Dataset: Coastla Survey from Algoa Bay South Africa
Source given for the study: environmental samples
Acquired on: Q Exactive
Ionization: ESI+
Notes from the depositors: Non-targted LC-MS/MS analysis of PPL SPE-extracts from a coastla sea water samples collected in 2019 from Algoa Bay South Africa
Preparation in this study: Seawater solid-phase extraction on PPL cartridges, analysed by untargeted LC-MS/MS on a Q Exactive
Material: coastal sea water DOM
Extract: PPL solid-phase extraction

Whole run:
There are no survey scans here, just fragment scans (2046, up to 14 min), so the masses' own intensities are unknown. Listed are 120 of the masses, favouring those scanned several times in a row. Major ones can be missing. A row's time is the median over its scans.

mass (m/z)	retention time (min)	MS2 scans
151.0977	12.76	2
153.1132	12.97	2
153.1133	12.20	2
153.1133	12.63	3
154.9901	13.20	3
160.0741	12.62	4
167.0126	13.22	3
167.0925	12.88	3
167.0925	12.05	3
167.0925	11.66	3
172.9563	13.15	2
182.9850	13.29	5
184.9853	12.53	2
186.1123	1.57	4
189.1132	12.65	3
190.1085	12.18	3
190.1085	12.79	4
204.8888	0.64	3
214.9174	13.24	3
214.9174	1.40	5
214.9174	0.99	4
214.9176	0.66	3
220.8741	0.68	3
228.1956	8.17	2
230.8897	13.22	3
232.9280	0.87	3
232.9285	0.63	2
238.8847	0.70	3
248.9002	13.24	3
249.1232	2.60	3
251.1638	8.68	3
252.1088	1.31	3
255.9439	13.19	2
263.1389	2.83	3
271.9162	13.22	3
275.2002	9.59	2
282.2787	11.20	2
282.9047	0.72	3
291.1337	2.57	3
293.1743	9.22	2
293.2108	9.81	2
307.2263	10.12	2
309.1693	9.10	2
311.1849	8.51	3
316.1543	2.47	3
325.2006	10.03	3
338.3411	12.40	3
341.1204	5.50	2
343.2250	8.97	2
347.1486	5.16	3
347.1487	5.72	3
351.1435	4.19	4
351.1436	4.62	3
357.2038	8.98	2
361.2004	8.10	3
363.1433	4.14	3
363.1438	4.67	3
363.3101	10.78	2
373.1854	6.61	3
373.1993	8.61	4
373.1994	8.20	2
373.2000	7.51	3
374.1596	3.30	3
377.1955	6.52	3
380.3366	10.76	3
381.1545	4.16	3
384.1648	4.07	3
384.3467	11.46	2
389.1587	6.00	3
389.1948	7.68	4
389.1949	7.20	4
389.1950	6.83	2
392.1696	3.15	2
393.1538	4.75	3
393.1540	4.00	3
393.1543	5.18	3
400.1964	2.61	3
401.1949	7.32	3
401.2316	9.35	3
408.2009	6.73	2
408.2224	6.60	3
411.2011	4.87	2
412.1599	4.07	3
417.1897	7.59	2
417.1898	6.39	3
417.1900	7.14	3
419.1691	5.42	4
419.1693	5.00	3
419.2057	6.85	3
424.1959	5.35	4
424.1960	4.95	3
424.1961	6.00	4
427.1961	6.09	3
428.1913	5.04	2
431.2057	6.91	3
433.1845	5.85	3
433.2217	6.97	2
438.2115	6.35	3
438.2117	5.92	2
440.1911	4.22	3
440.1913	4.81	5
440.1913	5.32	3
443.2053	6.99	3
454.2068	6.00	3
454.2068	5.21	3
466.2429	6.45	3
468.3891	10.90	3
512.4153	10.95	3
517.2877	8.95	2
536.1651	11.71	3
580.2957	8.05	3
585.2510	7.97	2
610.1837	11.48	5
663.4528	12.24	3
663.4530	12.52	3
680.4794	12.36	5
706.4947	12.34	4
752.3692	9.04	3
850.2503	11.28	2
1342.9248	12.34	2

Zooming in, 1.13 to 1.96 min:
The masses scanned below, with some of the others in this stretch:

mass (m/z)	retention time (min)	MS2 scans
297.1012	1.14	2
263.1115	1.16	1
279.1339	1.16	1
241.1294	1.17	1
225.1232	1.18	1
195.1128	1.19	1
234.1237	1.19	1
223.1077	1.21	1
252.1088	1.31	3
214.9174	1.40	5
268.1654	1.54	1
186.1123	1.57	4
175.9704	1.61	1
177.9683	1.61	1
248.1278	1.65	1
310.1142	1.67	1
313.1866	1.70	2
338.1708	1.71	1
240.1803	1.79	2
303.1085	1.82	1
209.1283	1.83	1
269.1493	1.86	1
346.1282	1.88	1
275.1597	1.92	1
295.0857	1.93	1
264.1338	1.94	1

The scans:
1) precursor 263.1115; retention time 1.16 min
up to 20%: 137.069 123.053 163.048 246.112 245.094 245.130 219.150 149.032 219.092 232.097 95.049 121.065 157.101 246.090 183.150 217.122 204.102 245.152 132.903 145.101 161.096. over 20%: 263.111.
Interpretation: Ion C10H16N4NaO3+, likely [M+Na]+ of C10H16N4O3; structure open. Another ion of the same compound would help confirm this.
Peak assignments: m/z 263.111 C10H16N4NaO3+ precursor; m/z 163.048 C6H8N2NaO2+; m/z 149.032 C5H6N2NaO2+; m/z 137.069 C5H10N2NaO+; m/z 123.053 C4H8N2NaO+; m/z 121.065 C8H9O+; m/z 95.049 C6H7O+

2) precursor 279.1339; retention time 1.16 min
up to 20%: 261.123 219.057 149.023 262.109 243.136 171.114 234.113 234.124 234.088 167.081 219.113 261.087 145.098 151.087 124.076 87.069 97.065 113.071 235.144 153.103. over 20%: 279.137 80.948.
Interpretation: Losses from the precursor: NH3 to 262.109, CH3NO to 234.113, C2H4O2 to 219.113. Small ions: 167.081 C8H11N2O2+, 153.103 C8H13N2O+, 151.087 C8H11N2O+, 124.076 C7H10NO+, 113.071 C5H9N2O+, 97.065 C6H9O+. Formula: undetermined. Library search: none.

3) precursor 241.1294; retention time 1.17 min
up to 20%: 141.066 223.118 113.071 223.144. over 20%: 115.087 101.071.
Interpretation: Elutes with scan 1, and the two masses fit one molecule, C10H16N4O3, as [M+Na]+ there and [M+H]+ here. So this ion is probably C10H17N4O3+.
Peak assignments: m/z 115.087 C5H11N2O+; m/z 101.071 C4H9N2O+

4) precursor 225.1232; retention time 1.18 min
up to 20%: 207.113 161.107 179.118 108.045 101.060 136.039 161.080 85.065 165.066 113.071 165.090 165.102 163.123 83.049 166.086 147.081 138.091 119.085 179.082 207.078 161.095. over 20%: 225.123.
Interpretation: Ion C11H17N2O3+, likely [M+H]+ of C11H16N2O3; structure open.
Peak assignments: m/z 225.123 C11H17N2O3+ precursor; m/z 207.113 C11H15N2O2+ loss of H2O; m/z 179.118 C10H15N2O+ loss of CH2O2; m/z 179.082 C9H11N2O2+ loss of C2H6O; m/z 166.086 C9H12NO2+ loss of C2H5NO; m/z 165.102 C9H13N2O+ loss of C2H4O2; m/z 165.090 C10H13O2+ loss of CH4N2O; m/z 165.066 C8H9N2O2+ loss of C3H8O; m/z 163.123 C10H15N2+ loss of CH2O3; m/z 161.107 C10H13N2+ loss of CH2O2 + H2O; m/z 147.081 C10H11O+ loss of CH6N2O2; m/z 138.091 C8H12NO+ loss of C3H5NO2; m/z 136.039 C7H6NO2+ loss of C4H11NO; m/z 119.085 C9H11+; m/z 113.071 C5H9N2O+; m/z 108.045 C6H6NO+; m/z 101.060 C5H9O2+; m/z 85.065 C5H9O+; m/z 83.049 C5H7O+

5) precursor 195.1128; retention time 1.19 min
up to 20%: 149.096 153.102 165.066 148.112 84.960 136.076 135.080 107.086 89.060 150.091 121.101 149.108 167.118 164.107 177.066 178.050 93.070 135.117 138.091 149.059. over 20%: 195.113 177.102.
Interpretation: The ion is C10H15N2O2+.
Peak assignments: m/z 195.113 C10H15N2O2+ precursor; m/z 177.102 C10H13N2O+ loss of H2O; m/z 167.118 C9H15N2O+ loss of CO; m/z 165.066 C8H9N2O2+ loss of C2H6; m/z 153.102 C8H13N2O+ loss of C2H2O; m/z 150.091 C9H12NO+ loss of CH3NO; m/z 149.108 C9H13N2+ loss of CH2O2; m/z 149.059 C9H9O2+ loss of CH6N2; m/z 138.091 C8H12NO+ loss of C2H3NO; m/z 136.076 C8H10NO+ loss of C2H5NO; m/z 121.101 C9H13+ loss of CH2N2O2; m/z 107.086 C8H11+ loss of C2H4N2O2; m/z 93.070 C7H9+

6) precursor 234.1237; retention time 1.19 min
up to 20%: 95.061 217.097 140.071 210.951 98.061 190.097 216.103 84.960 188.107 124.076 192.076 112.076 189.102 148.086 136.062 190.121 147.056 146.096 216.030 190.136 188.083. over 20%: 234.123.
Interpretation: Losses from the precursor: NH3 to 217.097, C3H6 to 192.076, CH3NO to 189.102, C2H6O to 188.083. Formula candidates: C12H16N3O2+, score 0.85. Top candidate: [M+H]+ of C12H15N3O2. Assuming C12H16N3O2+: assigned product ions: 217.097 C12H13N2O2+, 192.076 C9H10N3O2+, 190.097 C10H12N3O+, 189.102 C11H13N2O+, 188.083 C10H10N3O+, 148.086 C8H10N3+, 147.056 C8H7N2O+, 146.096 C10H12N+, 140.071 C7H10NO2+, 124.076 C7H10NO+, 112.076 C6H10NO+, 98.061 C5H8NO+, 95.061 C5H7N2+. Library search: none.

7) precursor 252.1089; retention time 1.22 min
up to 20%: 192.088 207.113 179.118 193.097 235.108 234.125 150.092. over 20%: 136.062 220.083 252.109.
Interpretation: Ion C10H14N5O3+, likely [M+H]+ of C10H13N5O3; structure open.
Peak assignments: m/z 252.109 C10H14N5O3+ precursor; m/z 220.083 C9H10N5O2+ loss of CH4O; m/z 192.088 C8H10N5O+ loss of C2H4O2; m/z 136.062 C5H6N5+
Ranked candidates for C10H13N5O3 [M+H]+: Deoxyadenosine, Nc1ncnc2c1ncn2C1CC(O)C(CO)O1: 0.20; cordycepin, Nc1ncnc2c1ncn2C1OC(CO)CC1O: 0.11; 5'-deoxyadenosine, CC1OC(n2cnc3c(N)ncnc32)C(O)C1O: 0.05; Oxetanocin A, Nc1ncnc2c1ncn2C1OC(CO)C1CO: 0.05; something else: 0.59

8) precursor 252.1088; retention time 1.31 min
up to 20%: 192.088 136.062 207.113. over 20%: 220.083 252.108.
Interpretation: The ion is C10H14N5O3+.
Peak assignments: m/z 252.108 C10H14N5O3+ precursor; m/z 220.083 C9H10N5O2+ loss of CH4O; m/z 192.088 C8H10N5O+ loss of C2H4O2; m/z 136.062 C5H6N5+

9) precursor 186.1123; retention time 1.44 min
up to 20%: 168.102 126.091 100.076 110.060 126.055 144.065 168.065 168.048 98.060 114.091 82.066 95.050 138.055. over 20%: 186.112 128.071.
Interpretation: The ion is C9H16NO3+.
Peak assignments: m/z 186.112 C9H16NO3+ precursor; m/z 168.102 C9H14NO2+ loss of H2O; m/z 144.065 C6H10NO3+ loss of C3H6; m/z 128.071 C6H10NO2+ loss of C3H6O; m/z 126.091 C7H12NO+ loss of C2H4O2; m/z 126.055 C6H8NO2+ loss of C3H8O; m/z 110.060 C6H8NO+ loss of C3H8O2; m/z 100.076 C5H10NO+ loss of C4H6O2

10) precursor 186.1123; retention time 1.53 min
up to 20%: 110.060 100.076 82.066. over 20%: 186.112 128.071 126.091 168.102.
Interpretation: The ion is C9H16NO3+.
Peak assignments: m/z 186.112 C9H16NO3+ precursor; m/z 168.102 C9H14NO2+ loss of H2O; m/z 128.071 C6H10NO2+ loss of C3H6O; m/z 126.091 C7H12NO+ loss of C2H4O2; m/z 110.060 C6H8NO+ loss of C3H8O2; m/z 100.076 C5H10NO+ loss of C4H6O2

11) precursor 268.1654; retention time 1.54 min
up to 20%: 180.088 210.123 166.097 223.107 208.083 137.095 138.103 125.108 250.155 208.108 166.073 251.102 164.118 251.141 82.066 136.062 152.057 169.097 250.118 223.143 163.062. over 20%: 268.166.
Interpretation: Best ion formula, uncertain: C13H22N3O3+.
Peak assignments: m/z 268.166 C13H22N3O3+ precursor; m/z 250.155 C13H20N3O2+ loss of H2O; m/z 223.107 C11H15N2O3+ loss of C2H7N; m/z 210.123 C10H16N3O2+ loss of C3H6O; m/z 208.108 C10H14N3O2+ loss of C3H8O; m/z 169.097 C8H13N2O2+ loss of C5H9NO; m/z 166.097 C8H12N3O+; m/z 164.118 C9H14N3+; m/z 138.103 C7H12N3+; m/z 137.095 C7H11N3+•; m/z 125.108 C7H13N2+; m/z 82.066 C5H8N+

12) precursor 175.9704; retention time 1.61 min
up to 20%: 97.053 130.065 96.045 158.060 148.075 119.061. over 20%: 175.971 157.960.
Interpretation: Ion C5H7BrNO+, likely [M+H]+ of C5H6BrNO; structure open.
Peak assignments: m/z 175.971 C5H7BrNO+ precursor; m/z 157.960 C5H5BrN+ loss of H2O; m/z 96.045 C5H6NO+ loss of HBr

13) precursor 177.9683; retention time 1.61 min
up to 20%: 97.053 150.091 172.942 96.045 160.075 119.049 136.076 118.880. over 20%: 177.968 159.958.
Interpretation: Losses from the precursor: H2O to 159.958. Formula: undetermined. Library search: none.

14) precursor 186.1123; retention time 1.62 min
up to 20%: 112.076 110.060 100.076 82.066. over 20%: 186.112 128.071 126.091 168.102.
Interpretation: The ion is C9H16NO3+.
Peak assignments: m/z 186.112 C9H16NO3+ precursor; m/z 168.102 C9H14NO2+ loss of H2O; m/z 128.071 C6H10NO2+ loss of C3H6O; m/z 126.091 C7H12NO+ loss of C2H4O2; m/z 112.076 C6H10NO+ loss of C3H6O2; m/z 110.060 C6H8NO+ loss of C3H8O2; m/z 100.076 C5H10NO+ loss of C4H6O2

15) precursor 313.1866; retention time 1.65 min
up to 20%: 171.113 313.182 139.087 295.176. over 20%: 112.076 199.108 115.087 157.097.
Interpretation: Ion C14H25N4O4+, likely [M+H]+ of C14H24N4O4; structure open. Class: Carboxylic acids and derivatives.
Peak assignments: m/z 199.108 C9H15N2O3+; m/z 171.113 C8H15N2O2+; m/z 157.097 C7H13N2O2+; m/z 139.087 C7H11N2O+; m/z 115.087 C5H11N2O+; m/z 112.076 C6H10NO+

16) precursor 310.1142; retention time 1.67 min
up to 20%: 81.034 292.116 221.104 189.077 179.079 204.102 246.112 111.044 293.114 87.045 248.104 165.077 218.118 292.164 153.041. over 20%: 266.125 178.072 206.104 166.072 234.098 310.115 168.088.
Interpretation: Ion C12H16N5O5+, likely [M+H]+ of C12H15N5O5; structure open.
Peak assignments: m/z 310.115 C12H16N5O5+ precursor; m/z 266.125 C11H16N5O3+ loss of CO2; m/z 234.098 C10H12N5O2+ loss of C2H4O3; m/z 221.104 C10H13N4O2+ loss of C2H3NO3; m/z 206.104 C9H12N5O+; m/z 178.072 C7H8N5O+; m/z 81.034 C5H5O+

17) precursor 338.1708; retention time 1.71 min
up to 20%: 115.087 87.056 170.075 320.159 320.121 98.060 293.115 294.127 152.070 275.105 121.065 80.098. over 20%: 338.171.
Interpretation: Ion C16H24N3O5+, likely [M+H]+ of C16H23N3O5; structure open.
Peak assignments: m/z 338.171 C16H24N3O5+ precursor; m/z 152.070 C8H10NO2+; m/z 121.065 C8H9O+; m/z 115.087 C5H11N2O+; m/z 98.060 C5H8NO+; m/z 87.056 C3H7N2O+

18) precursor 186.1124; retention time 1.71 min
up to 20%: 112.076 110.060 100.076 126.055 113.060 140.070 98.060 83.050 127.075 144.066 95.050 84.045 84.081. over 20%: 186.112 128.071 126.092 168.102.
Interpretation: The ion is C9H16NO3+.
Peak assignments: m/z 186.112 C9H16NO3+ precursor; m/z 168.102 C9H14NO2+ loss of H2O; m/z 140.070 C7H10NO2+ loss of C2H6O; m/z 128.071 C6H10NO2+ loss of C3H6O; m/z 126.092 C7H12NO+ loss of C2H4O2; m/z 126.055 C6H8NO2+ loss of C3H8O; m/z 113.060 C6H9O2+ loss of C3H7NO; m/z 112.076 C6H10NO+ loss of C3H6O2; m/z 110.060 C6H8NO+ loss of C3H8O2; m/z 100.076 C5H10NO+ loss of C4H6O2

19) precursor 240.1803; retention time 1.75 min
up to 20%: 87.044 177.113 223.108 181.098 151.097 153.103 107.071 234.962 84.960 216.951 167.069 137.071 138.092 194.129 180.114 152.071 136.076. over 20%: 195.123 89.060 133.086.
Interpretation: Ion C10H26NO5+, likely [M+NH4]+ of C10H22O5; structure open. Class: Organooxygen compounds.
Peak assignments: m/z 195.123 C8H19O5+ loss of C2H7N; m/z 177.113 C8H17O4+; m/z 151.097 C6H15O4+ loss of C4H11NO; m/z 89.060 C4H9O2+; m/z 87.044 C4H7O2+
Ranked candidates for C10H22O5 [M+NH4]+: 3,6,9,12-Tetraoxatetradecan-1-ol, CCOCCOCCOCCOCCO: 0.43; something else: 0.57

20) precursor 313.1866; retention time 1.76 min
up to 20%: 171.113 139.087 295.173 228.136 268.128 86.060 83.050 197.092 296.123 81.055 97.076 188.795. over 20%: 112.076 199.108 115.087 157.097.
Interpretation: Ion C14H25N4O4+, likely [M+H]+ of C14H24N4O4; structure open. Class: Carboxylic acids and derivatives.
Peak assignments: m/z 199.108 C9H15N2O3+; m/z 171.113 C8H15N2O2+; m/z 157.097 C7H13N2O2+; m/z 139.087 C7H11N2O+; m/z 115.087 C5H11N2O+; m/z 112.076 C6H10NO+

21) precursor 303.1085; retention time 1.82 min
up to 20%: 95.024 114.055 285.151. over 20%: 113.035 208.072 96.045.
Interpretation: Formula candidates: C14H15N4O4+, score 0.77. Top candidate: [M+H]+ of C14H14N4O4. Assuming C14H15N4O4+: fragment formulas: 208.072 C9H10N3O3+, 113.035 C4H5N2O2+, 96.045 C5H6NO+. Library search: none.

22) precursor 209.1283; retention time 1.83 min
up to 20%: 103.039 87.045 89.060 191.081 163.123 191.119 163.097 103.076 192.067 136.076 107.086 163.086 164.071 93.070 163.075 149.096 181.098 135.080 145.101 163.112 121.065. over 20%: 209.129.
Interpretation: Best ion formula, uncertain: C11H17N2O2+.
Peak assignments: m/z 209.129 C11H17N2O2+ precursor; m/z 181.098 C9H13N2O2+ loss of C2H4; m/z 164.071 C9H10NO2+ loss of C2H7N; m/z 163.123 C10H15N2+ loss of CH2O2; m/z 163.086 C9H11N2O+ loss of C2H6O; m/z 163.075 C10H11O2+ loss of CH6N2; m/z 149.096 C10H13O+ loss of CH4N2O; m/z 136.076 C8H10NO+ loss of C3H7NO; m/z 121.065 C8H9O+ loss of C3H8N2O; m/z 107.086 C8H11+; m/z 103.076 C5H11O2+; m/z 93.070 C7H9+; m/z 87.045 C4H7O2+

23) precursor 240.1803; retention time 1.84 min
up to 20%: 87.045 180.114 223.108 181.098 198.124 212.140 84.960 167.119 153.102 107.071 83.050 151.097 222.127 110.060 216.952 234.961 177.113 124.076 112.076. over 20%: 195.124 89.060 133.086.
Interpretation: Ion C10H26NO5+, likely [M+NH4]+ of C10H22O5; structure open. Class: Organooxygen compounds.
Peak assignments: m/z 195.124 C8H19O5+ loss of C2H7N; m/z 151.097 C6H15O4+ loss of C4H11NO; m/z 107.071 C4H11O3+; m/z 89.060 C4H9O2+; m/z 87.045 C4H7O2+; m/z 83.050 C5H7O+
Ranked candidates for C10H22O5 [M+NH4]+: 3,6,9,12-Tetraoxatetradecan-1-ol, CCOCCOCCOCCOCCO: 0.43; something else: 0.57

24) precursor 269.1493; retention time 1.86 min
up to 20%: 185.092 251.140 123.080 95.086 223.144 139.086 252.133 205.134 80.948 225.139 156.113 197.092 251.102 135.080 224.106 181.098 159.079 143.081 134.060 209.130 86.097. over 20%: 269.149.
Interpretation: The ion is C13H21N2O4+.
Peak assignments: m/z 269.149 C13H21N2O4+ precursor; m/z 251.140 C13H19N2O3+ loss of H2O; m/z 223.144 C12H19N2O2+ loss of CH2O2; m/z 209.130 C11H17N2O2+ loss of C2H4O2; m/z 205.134 C12H17N2O+ loss of CH2O2 + H2O; m/z 197.092 C9H13N2O3+ loss of C4H8O; m/z 185.092 C8H13N2O3+ loss of C5H8O; m/z 181.098 C9H13N2O2+ loss of C4H8O2; m/z 143.081 C6H11N2O2+; m/z 139.086 C7H11N2O+; m/z 134.060 C8H8NO+; m/z 123.080 C8H11O+; m/z 95.086 C7H11+; m/z 86.097 C5H12N+

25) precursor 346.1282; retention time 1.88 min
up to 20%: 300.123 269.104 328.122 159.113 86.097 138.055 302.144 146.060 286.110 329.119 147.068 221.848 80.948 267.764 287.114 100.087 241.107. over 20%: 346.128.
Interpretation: The ion is C18H20NO6+.

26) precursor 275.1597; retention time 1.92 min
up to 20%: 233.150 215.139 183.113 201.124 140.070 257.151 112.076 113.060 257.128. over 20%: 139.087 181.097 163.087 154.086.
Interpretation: The ion is C12H23N2O5+.
Peak assignments: m/z 233.150 C10H21N2O4+ loss of C2H2O; m/z 215.139 C10H19N2O3+ loss of C2H4O2; m/z 201.124 C9H17N2O3+ loss of C3H6O2; m/z 183.113 C9H15N2O2+ loss of C3H8O3; m/z 181.097 C9H13N2O2+; m/z 163.087 C9H11N2O+; m/z 154.086 C8H12NO2+; m/z 140.070 C7H10NO2+; m/z 139.087 C7H11N2O+

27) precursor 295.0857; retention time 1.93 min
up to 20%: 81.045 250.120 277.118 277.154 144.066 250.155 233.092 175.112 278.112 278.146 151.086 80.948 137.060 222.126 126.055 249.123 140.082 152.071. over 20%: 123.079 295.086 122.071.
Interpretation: Ion C12H15N4O3S+, likely [M+H]+ of C12H14N4O3S; structure open.
Peak assignments: m/z 295.086 C12H15N4O3S+ precursor; m/z 144.066 C6H10NO3+; m/z 123.079 C6H9N3+•; m/z 122.071 C6H8N3+; m/z 81.045 C4H5N2+
Ranked candidates for C12H14N4O3S [M+H]+: Cc1ncc(Cn2c(C)c(CC(=O)O)sc2=O)c(N)n1 (in silico): 0.14; Cc1ncc(C[n+]2csc(C(O)C(=O)[O-])c2C)c(N)n1 (in silico): 0.03; something else: 0.83

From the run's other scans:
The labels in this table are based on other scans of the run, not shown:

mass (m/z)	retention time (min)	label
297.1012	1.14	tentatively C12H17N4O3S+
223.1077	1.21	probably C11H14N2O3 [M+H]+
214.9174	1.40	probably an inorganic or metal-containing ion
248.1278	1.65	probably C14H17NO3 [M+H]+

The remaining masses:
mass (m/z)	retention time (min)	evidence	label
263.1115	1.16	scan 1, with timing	probably [M+Na]+ of the molecule that gives 241.1294 (C10H16N4O3)
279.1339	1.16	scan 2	unassigned
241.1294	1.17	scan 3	probably C10H16N4O3 [M+H]+
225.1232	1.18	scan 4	probably C11H16N2O3 [M+H]+
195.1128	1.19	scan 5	C10H15N2O2+
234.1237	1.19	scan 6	unassigned
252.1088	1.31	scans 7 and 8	probably C10H13N5O3 [M+H]+
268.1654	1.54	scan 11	tentatively C13H22N3O3+
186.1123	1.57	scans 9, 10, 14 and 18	C9H16NO3+
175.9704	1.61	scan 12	probably C5H6BrNO [M+H]+
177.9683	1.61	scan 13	unassigned
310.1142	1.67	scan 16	probably C12H15N5O5 [M+H]+
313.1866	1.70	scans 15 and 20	probably C14H24N4O4 [M+H]+
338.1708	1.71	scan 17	probably C16H23N3O5 [M+H]+
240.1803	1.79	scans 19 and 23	probably C10H22O5 [M+NH4]+
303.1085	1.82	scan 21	unassigned
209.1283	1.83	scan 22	tentatively C11H17N2O2+
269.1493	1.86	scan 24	C13H21N2O4+
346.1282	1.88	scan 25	probably C18H20NO6+
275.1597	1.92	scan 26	C12H23N2O5+
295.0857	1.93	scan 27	probably C12H14N4O3S [M+H]+
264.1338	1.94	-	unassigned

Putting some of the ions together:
- At 1.17 min, 2 masses probably come from one molecule, C10H16N4O3: 241.1294 [M+H]+ and 263.1115 [M+Na]+.